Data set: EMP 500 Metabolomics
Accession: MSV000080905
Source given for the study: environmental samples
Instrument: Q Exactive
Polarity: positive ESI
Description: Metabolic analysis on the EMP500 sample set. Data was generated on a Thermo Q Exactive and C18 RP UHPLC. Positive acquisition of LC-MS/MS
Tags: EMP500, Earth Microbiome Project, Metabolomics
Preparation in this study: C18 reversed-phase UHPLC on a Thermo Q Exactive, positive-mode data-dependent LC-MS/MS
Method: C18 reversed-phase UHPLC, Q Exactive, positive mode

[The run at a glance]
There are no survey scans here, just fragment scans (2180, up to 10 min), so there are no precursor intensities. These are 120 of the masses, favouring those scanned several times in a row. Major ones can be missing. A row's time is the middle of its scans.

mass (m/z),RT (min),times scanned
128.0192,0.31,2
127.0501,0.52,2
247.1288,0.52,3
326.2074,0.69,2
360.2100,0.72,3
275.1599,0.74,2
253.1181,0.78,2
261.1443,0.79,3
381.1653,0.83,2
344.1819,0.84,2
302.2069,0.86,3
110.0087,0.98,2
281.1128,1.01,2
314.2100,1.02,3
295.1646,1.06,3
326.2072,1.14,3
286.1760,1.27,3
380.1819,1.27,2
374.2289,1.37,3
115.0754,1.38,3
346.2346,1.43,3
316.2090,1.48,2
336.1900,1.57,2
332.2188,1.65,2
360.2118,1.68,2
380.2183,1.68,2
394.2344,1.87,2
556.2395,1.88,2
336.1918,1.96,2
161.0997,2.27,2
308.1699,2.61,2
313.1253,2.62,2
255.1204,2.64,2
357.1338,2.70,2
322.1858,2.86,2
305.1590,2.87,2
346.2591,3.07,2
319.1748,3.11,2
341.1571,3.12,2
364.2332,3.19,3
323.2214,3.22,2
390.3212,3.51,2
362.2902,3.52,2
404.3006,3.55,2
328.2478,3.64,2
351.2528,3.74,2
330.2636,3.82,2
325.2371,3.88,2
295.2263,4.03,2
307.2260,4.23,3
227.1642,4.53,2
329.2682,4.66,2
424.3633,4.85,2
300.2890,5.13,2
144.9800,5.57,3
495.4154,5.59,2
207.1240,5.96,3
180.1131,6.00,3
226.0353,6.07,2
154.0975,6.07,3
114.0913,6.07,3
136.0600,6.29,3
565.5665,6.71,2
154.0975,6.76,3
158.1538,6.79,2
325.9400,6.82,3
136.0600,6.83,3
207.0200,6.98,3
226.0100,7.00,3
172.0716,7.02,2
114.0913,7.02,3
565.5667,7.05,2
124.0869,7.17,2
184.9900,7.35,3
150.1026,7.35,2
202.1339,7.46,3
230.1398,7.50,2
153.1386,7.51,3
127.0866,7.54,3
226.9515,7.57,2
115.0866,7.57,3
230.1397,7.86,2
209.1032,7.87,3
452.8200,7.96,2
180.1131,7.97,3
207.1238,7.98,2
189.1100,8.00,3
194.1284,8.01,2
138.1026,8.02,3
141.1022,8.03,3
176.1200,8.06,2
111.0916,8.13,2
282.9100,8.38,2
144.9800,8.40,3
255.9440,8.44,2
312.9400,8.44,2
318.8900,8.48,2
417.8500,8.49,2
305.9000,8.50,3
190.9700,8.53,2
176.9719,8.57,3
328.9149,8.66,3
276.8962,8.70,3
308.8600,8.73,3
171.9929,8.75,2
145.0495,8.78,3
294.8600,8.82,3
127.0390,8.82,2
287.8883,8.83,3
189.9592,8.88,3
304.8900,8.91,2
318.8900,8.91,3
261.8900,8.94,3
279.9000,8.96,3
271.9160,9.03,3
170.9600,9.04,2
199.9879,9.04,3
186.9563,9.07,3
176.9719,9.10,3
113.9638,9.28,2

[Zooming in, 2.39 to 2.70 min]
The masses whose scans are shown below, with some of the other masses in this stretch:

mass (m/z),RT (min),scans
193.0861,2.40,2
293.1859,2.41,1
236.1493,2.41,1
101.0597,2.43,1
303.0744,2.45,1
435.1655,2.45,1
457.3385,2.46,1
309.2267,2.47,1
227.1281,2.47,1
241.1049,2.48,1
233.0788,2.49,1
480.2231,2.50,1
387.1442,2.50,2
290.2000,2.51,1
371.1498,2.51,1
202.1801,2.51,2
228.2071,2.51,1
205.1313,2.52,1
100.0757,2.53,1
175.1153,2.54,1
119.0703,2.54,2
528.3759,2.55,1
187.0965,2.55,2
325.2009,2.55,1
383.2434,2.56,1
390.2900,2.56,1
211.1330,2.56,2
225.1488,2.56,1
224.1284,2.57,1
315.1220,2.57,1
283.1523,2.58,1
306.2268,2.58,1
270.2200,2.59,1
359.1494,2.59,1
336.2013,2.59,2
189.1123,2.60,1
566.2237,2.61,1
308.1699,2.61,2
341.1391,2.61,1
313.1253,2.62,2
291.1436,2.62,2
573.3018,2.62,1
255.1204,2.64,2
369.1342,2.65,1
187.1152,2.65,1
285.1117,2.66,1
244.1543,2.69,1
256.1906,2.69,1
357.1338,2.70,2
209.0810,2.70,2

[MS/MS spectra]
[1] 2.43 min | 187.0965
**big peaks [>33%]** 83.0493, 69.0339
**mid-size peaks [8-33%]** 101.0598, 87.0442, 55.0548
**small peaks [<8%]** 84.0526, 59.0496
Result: Ion formula C9H15O4+; adduct and structure open. Confidence 1.00.
Peak formulas, by exact mass: 55.0548 = C4H7+ | 69.0339 = C4H5O+ | 83.0493 = C5H7O+ | 87.0442 = C4H7O2+ | 101.0598 = C5H9O2+ (C4H6O2 lost)

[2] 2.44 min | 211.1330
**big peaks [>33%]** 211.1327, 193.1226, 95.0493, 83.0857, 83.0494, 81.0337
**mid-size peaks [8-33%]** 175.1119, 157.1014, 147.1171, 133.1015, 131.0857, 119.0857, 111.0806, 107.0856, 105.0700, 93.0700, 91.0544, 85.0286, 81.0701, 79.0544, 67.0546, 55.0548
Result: Ion formula C12H19O3+; adduct and structure open. Confidence 1.00.
Peak formulas, by exact mass: 55.0548 = C4H7+ | 67.0546 = C5H7+ | 79.0544 = C6H7+ | 81.0337 = C5H5O+ | 81.0701 = C6H9+ | 83.0494 = C5H7O+ | 83.0857 = C6H11+ | 85.0286 = C4H5O2+ | 91.0544 = C7H7+ | 93.0700 = C7H9+ | 95.0493 = C6H7O+ | 105.0700 = C8H9+ | 107.0856 = C8H11+ | 111.0806 = C7H11O+ | 119.0857 = C9H11+ (C3H8O3 lost) | 131.0857 = C10H11+ | 133.1015 = C10H13+ (C2H6O3 lost) | 147.1171 = C11H15+ (CH2O2 + H2O lost) | 157.1014 = C12H13+ (3 H2O lost) | 175.1119 = C12H15O+ (2 H2O lost) | 193.1226 = C12H17O2+ (H2O lost) | 211.1327 = C12H19O3+ (precursor)

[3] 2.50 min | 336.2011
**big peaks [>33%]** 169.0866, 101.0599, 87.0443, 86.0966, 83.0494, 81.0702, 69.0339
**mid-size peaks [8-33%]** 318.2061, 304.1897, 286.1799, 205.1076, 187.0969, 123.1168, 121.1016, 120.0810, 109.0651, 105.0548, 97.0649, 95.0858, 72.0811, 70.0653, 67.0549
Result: Ion formula C15H30NO7+; adduct and structure open. Confidence 1.00.
Peak formulas, by exact mass: 67.0549 = C5H7+ | 69.0339 = C4H5O+ | 81.0702 = C6H9+ | 83.0494 = C5H7O+ | 87.0443 = C4H7O2+ | 95.0858 = C7H11+ | 97.0649 = C6H9O+ | 101.0599 = C5H9O2+ | 105.0548 = C4H9O3+ | 109.0651 = C7H9O+ | 121.1016 = C9H13+ | 123.1168 = C9H15+ | 169.0866 = C9H13O3+ | 187.0969 = C9H15O4+ | 205.1076 = C9H17O5+

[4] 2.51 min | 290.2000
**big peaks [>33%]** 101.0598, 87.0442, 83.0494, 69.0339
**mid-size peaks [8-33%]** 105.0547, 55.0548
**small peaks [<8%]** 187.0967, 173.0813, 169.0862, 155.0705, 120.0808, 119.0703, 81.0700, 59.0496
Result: Small ions: 87.0442 C4H7O2+, 83.0494 C5H7O+, 69.0339 C4H5O+, 55.0548 C4H7+.

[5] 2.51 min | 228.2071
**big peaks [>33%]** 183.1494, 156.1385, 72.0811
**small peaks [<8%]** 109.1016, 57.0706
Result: Ion formula C12H26N3O+; adduct and structure open. Confidence 0.92.
Peak formulas, by exact mass: 72.0811 = C4H10N+ | 156.1385 = C9H18NO+ (C3H8N2 lost) | 183.1494 = C10H19N2O+ (C2H7N lost)

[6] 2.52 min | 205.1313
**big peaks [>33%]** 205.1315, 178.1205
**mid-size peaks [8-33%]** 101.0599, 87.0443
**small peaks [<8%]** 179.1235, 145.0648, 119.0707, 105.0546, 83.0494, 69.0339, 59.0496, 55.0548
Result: Tentative composition C10H18N2NaO+. Confidence 0.51.
Peak formulas, by exact mass: 55.0548 = C4H7+ | 59.0496 = C3H7O+ | 83.0494 = C5H7O+ | 178.1205 = C9H17NNaO+ (HCN lost) | 205.1315 = C10H18N2NaO+ (precursor)

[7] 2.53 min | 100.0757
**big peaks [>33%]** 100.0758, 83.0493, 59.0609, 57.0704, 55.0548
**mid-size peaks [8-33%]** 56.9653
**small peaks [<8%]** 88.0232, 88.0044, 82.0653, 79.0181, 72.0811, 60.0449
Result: Ion formula C5H10NO+; adduct and structure open. Confidence 1.00.
Peak formulas, by exact mass: 55.0548 = C4H7+ (CH3NO lost) | 57.0704 = C4H9+ (HNCO lost) | 60.0449 = C2H6NO+ (C3H4 lost) | 72.0811 = C4H10N+ (CO lost) | 83.0493 = C5H7O+ (NH3 lost) | 100.0758 = C5H10NO+ (precursor)

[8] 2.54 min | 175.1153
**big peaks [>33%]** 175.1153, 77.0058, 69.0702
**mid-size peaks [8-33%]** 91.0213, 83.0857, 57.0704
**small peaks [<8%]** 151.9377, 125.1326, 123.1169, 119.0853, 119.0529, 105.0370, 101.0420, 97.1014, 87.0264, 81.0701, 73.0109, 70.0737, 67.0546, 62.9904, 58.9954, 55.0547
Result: C9H19OS+; most likely C9H18OS as [M+H]+. No structure assigned. Confidence 0.78.
Peak formulas, by exact mass: 55.0547 = C4H7+ | 57.0704 = C4H9+ | 62.9904 = CH3OS+ | 67.0546 = C5H7+ | 69.0702 = C5H9+ | 73.0109 = C3H5S+ | 77.0058 = C2H5OS+ (C7H14 lost) | 81.0701 = C6H9+ | 83.0857 = C6H11+ (C3H8OS lost) | 91.0213 = C3H7OS+ (C6H12 lost) | 101.0420 = C5H9S+ (C4H10O lost) | 105.0370 = C4H9OS+ (C5H10 lost) | 123.1169 = C9H15+ | 125.1326 = C9H17+ (H2OS lost) | 175.1153 = C9H19OS+ (precursor)

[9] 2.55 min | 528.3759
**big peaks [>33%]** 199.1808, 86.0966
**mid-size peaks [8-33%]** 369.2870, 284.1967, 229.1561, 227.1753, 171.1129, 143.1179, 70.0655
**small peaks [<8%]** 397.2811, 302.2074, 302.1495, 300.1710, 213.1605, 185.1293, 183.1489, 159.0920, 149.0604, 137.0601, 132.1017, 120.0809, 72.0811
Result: Tentatively CC(C)CC(N)C(=O)NC(C(=O)NC(C)C(=O)NC(CC(C)C)C(=O)NC(CC(C)C)C(=O)O)C(C)C or a related isomer (C26H49N5O6, [M+H]+). Confidence 0.50.
Peak formulas, by exact mass: 70.0655 = C4H8N+ | 72.0811 = C4H10N+ | 86.0966 = C5H12N+ | 120.0809 = C8H10N+ | 143.1179 = C7H15N2O+ | 159.0920 = C10H11N2+ | 171.1129 = C8H15N2O2+ | 199.1808 = C11H23N2O+ | 227.1753 = C12H23N2O2+ | 229.1561 = C11H21N2O3+ | 284.1967 = C14H26N3O3+ | 302.2074 = C14H28N3O4+ | 369.2870 = C19H37N4O3+ | 397.2811 = C20H37N4O4+

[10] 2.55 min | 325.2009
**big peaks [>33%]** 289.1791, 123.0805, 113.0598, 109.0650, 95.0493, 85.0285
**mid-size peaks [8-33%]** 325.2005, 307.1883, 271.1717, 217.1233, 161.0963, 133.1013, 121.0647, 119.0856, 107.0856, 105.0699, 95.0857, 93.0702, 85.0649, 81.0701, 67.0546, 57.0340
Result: Level 4: C18H29O5+.
Peak formulas, by exact mass: 57.0340 = C3H5O+ | 67.0546 = C5H7+ | 81.0701 = C6H9+ | 85.0285 = C4H5O2+ | 85.0649 = C5H9O+ | 93.0702 = C7H9+ | 95.0493 = C6H7O+ | 95.0857 = C7H11+ | 105.0699 = C8H9+ | 107.0856 = C8H11+ | 109.0650 = C7H9O+ | 113.0598 = C6H9O2+ | 119.0856 = C9H11+ | 121.0647 = C8H9O+ | 123.0805 = C8H11O+ | 133.1013 = C10H13+ | 161.0963 = C11H13O+ | 289.1791 = C18H25O3+ (2 H2O lost) | 325.2005 = C18H29O5+ (precursor)

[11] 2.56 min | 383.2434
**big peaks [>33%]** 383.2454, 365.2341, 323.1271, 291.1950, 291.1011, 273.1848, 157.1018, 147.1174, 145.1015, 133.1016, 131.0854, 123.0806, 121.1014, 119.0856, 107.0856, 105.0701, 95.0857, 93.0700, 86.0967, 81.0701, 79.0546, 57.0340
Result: Precursor loses H2O to 365.2341. Small ions: 157.1018 C12H13+, 147.1174 C11H15+, 145.1015 C11H13+, 133.1016 C10H13+, 131.0854 C10H11+, 121.1014 C9H13+, 119.0856 C9H11+, 107.0856 C8H11+, 105.0701 C8H9+, 95.0857 C7H11+, 93.0700 C7H9+, 86.0967 C5H12N+, 81.0701 C6H9+, 79.0546 C6H7+, 57.0340 C3H5O+. Often a marker: 86.0967 (leucine or isoleucine immonium); isomers are possible.

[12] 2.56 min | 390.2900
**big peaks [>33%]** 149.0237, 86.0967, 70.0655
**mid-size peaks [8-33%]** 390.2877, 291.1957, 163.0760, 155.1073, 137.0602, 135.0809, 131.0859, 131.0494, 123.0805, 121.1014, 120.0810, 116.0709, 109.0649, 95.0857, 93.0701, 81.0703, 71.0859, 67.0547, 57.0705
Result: Small ions: 155.1073 C9H15O2+, 135.0809 C9H11O+, 131.0859 C10H11+, 121.1014 C9H13+, 120.0810 C8H10N+, 116.0709 C5H10NO2+, 95.0857 C7H11+, 93.0701 C7H9+, 86.0967 C5H12N+, 81.0703 C6H9+, 71.0859 C5H11+, 70.0655 C4H8N+, 67.0547 C5H7+, 57.0705 C4H9+. Often a marker: 120.0810 (phenylalanine immonium), 86.0967 (leucine or isoleucine immonium), 70.0655 (proline immonium); isomers are possible.

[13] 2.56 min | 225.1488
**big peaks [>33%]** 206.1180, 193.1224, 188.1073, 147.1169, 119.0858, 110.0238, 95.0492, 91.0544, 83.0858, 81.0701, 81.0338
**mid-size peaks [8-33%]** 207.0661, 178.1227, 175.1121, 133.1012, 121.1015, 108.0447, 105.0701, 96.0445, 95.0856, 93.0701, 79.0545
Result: Ion formula C13H21O3+; adduct and structure open. Confidence 1.00.
Chance of each structure for C13H20O3 [M+H]+: Methyl jasmonate, CCC=CCC1C(=O)CCC1CC(=O)OC (26%) | none of these (74%)
Peak formulas, by exact mass: 79.0545 = C6H7+ | 81.0338 = C5H5O+ | 81.0701 = C6H9+ | 83.0858 = C6H11+ | 91.0544 = C7H7+ | 93.0701 = C7H9+ | 95.0492 = C6H7O+ | 95.0856 = C7H11+ | 105.0701 = C8H9+ | 119.0858 = C9H11+ | 121.1015 = C9H13+ | 133.1012 = C10H13+ (C3H8O3 lost) | 147.1169 = C11H15+ (C2H6O3 lost) | 175.1121 = C12H15O+ | 193.1224 = C12H17O2+ (CH4O lost)

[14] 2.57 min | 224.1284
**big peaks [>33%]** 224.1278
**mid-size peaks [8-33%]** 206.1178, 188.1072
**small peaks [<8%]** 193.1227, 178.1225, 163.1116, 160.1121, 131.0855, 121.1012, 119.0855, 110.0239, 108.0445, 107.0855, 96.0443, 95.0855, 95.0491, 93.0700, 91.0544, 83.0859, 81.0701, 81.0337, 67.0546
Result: Ion formula C12H18NO3+; adduct and structure open. Confidence 0.98.
Peak formulas, by exact mass: 67.0546 = C5H7+ | 81.0337 = C5H5O+ | 81.0701 = C6H9+ | 83.0859 = C6H11+ | 91.0544 = C7H7+ | 93.0700 = C7H9+ | 95.0491 = C6H7O+ | 95.0855 = C7H11+ | 96.0443 = C5H6NO+ | 107.0855 = C8H11+ | 108.0445 = C6H6NO+ | 110.0239 = C5H4NO2+ | 119.0855 = C9H11+ | 121.1012 = C9H13+ | 131.0855 = C10H11+ (C2H7NO3 lost) | 160.1121 = C11H14N+ (CH2O2 + H2O lost) | 163.1116 = C11H15O+ (CH3NO2 lost) | 178.1225 = C11H16NO+ (CH2O2 lost) | 188.1072 = C12H14NO+ (2 H2O lost) | 206.1178 = C12H16NO2+ (H2O lost) | 224.1278 = C12H18NO3+ (precursor)

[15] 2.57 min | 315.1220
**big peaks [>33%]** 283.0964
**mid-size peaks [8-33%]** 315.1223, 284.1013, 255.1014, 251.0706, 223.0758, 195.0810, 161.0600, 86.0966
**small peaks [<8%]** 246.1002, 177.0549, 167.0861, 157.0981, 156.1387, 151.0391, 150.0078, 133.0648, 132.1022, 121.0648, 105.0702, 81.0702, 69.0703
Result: Precursor loses CH4O to 283.0964, C2H4O2 to 255.1014. Small ions: 132.1022 C6H14NO2+, 86.0966 C5H12N+.

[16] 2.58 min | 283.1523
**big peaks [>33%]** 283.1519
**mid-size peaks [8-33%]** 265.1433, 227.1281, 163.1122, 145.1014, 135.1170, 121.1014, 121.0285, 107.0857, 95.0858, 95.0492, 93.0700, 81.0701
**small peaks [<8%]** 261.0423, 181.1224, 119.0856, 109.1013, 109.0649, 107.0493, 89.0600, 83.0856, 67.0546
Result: Precursor loses H2O to 265.1433. Candidate ion formulas, none certain: C15H23O5+ 0.81. Under C15H23O5+: assigned product ions: 265.1433 C15H21O4+, 227.1281 C12H19O4+, 181.1224 C11H17O2+, 163.1122 C11H15O+, 145.1014 C11H13+, 135.1170 C10H15+, 121.1014 C9H13+, 121.0285 C7H5O2+, 119.0856 C9H11+, 109.1013 C8H13+, 109.0649 C7H9O+, 107.0857 C8H11+, 107.0493 C7H7O+, 95.0858 C7H11+, 95.0492 C6H7O+, 93.0700 C7H9+, 89.0600 C4H9O2+, 83.0856 C6H11+, 81.0701 C6H9+, 67.0546 C5H7+. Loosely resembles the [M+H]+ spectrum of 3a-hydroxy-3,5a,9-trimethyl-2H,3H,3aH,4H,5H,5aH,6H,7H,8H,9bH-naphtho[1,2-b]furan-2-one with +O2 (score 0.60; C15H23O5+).

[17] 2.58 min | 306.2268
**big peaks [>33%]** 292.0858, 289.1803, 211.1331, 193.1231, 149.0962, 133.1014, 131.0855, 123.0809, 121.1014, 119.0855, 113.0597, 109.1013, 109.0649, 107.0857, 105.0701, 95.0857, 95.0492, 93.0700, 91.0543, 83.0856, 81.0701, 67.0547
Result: C15H32NO5+; most likely C15H28O5 as [M+NH4]+. No structure assigned. Confidence 0.75.
Peak formulas, by exact mass: 67.0547 = C5H7+ | 81.0701 = C6H9+ | 83.0856 = C6H11+ | 91.0543 = C7H7+ | 93.0700 = C7H9+ | 95.0492 = C6H7O+ | 95.0857 = C7H11+ | 105.0701 = C8H9+ | 107.0857 = C8H11+ | 109.0649 = C7H9O+ | 109.1013 = C8H13+ | 113.0597 = C6H9O2+ | 119.0855 = C9H11+ | 121.1014 = C9H13+ | 123.0809 = C8H11O+ | 131.0855 = C10H11+ | 133.1014 = C10H13+ | 149.0962 = C10H13O+ | 193.1231 = C12H17O2+ | 211.1331 = C12H19O3+

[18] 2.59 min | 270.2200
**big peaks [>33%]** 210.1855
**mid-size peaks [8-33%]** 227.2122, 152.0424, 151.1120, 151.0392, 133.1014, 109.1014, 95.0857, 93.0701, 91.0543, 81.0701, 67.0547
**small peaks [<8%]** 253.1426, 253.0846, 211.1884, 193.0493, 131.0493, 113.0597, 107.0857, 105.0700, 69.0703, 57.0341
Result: Small ions: 133.1014 C10H13+, 109.1014 C8H13+, 107.0857 C8H11+, 105.0700 C8H9+, 95.0857 C7H11+, 93.0701 C7H9+, 91.0543 C7H7+, 81.0701 C6H9+, 67.0547 C5H7+.

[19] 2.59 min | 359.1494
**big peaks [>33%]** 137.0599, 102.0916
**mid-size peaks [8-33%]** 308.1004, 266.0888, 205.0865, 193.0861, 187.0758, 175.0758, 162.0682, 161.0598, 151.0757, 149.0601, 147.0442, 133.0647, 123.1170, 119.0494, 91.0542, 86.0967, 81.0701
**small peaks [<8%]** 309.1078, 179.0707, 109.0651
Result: Small ions: 123.1170 C9H15+, 109.0651 C7H9O+, 102.0916 C5H12NO+, 91.0542 C7H7+, 86.0967 C5H12N+, 81.0701 C6H9+. Often a marker: 86.0967 (leucine or isoleucine immonium); isomers are possible.

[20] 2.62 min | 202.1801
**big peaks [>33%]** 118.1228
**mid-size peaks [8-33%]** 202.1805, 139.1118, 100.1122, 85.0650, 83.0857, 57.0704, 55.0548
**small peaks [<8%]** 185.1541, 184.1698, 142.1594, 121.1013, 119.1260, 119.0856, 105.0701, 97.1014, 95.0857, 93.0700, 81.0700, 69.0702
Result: Ion formula C11H24NO2+; adduct and structure open. Confidence 1.00. Likely class: Fatty Acyls.
Peak formulas, by exact mass: 55.0548 = C4H7+ | 57.0704 = C4H9+ | 69.0702 = C5H9+ | 81.0700 = C6H9+ | 83.0857 = C6H11+ | 85.0650 = C5H9O+ | 100.1122 = C6H14N+ | 118.1228 = C6H16NO+ (C5H8O lost) | 121.1013 = C9H13+ | 139.1118 = C9H15O+ | 202.1805 = C11H24NO2+ (precursor)

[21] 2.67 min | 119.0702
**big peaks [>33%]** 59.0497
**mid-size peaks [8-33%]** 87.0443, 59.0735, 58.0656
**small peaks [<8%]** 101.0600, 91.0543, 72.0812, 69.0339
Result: Ion formula C5H11O3+; adduct and structure open. Confidence 1.00.
Peak formulas, by exact mass: 59.0497 = C3H7O+ (C2H4O2 lost) | 87.0443 = C4H7O2+ (CH4O lost) | 101.0600 = C5H9O2+ (H2O lost)

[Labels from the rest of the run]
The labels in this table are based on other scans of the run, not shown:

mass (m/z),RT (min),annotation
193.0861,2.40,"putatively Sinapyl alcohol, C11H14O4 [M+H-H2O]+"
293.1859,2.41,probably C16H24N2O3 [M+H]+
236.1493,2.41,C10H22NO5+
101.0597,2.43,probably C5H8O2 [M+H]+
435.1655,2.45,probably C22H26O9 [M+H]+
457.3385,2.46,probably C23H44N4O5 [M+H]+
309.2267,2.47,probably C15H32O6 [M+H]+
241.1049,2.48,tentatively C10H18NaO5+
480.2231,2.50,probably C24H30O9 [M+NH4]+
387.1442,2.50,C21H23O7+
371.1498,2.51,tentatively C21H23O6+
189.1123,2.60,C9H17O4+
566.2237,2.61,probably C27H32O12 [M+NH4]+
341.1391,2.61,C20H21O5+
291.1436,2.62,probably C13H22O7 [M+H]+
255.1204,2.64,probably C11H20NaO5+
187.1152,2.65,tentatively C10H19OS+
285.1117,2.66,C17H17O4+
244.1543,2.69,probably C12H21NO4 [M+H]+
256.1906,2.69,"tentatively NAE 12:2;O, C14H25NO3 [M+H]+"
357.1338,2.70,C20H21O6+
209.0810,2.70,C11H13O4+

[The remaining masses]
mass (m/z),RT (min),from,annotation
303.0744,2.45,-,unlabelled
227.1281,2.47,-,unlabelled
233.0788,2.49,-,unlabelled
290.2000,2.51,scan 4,unlabelled
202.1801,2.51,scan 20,C11H24NO2+
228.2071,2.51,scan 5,C12H26N3O+
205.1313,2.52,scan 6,tentatively C10H18N2NaO+
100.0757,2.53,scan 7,C5H10NO+
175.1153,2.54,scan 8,probably C9H18OS [M+H]+
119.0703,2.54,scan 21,C5H11O3+
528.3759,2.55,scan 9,"tentatively CC(C)CC(N)C(=O)NC(C(=O)NC(C)C(=O)NC(CC(C)C)C(=O)NC(CC(C)C)C(=O)O)C(C)C or an isomer, C26H49N5O6 [M+H]+"
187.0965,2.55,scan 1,C9H15O4+
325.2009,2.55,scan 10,C18H29O5+
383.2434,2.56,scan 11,unlabelled
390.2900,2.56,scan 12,unlabelled
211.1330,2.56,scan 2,C12H19O3+
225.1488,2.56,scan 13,C13H21O3+
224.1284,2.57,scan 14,C12H18NO3+
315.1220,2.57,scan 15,unlabelled
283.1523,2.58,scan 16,unlabelled
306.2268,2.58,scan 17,probably C15H28O5 [M+NH4]+
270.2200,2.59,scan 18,unlabelled
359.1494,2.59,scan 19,unlabelled
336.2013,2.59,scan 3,C15H30NO7+
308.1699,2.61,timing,probably [M+NH4]+ of the molecule that gives 291.1436 (C13H22O7)
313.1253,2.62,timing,probably [M+Na]+ of the molecule that gives 291.1436 (C13H22O7)
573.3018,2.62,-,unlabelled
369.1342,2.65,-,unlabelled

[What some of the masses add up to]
- At 2.62 min, 3 masses probably come from one molecule, C13H22O7: 291.1436 [M+H]+, 313.1253 [M+Na]+ and 308.1699 [M+NH4]+.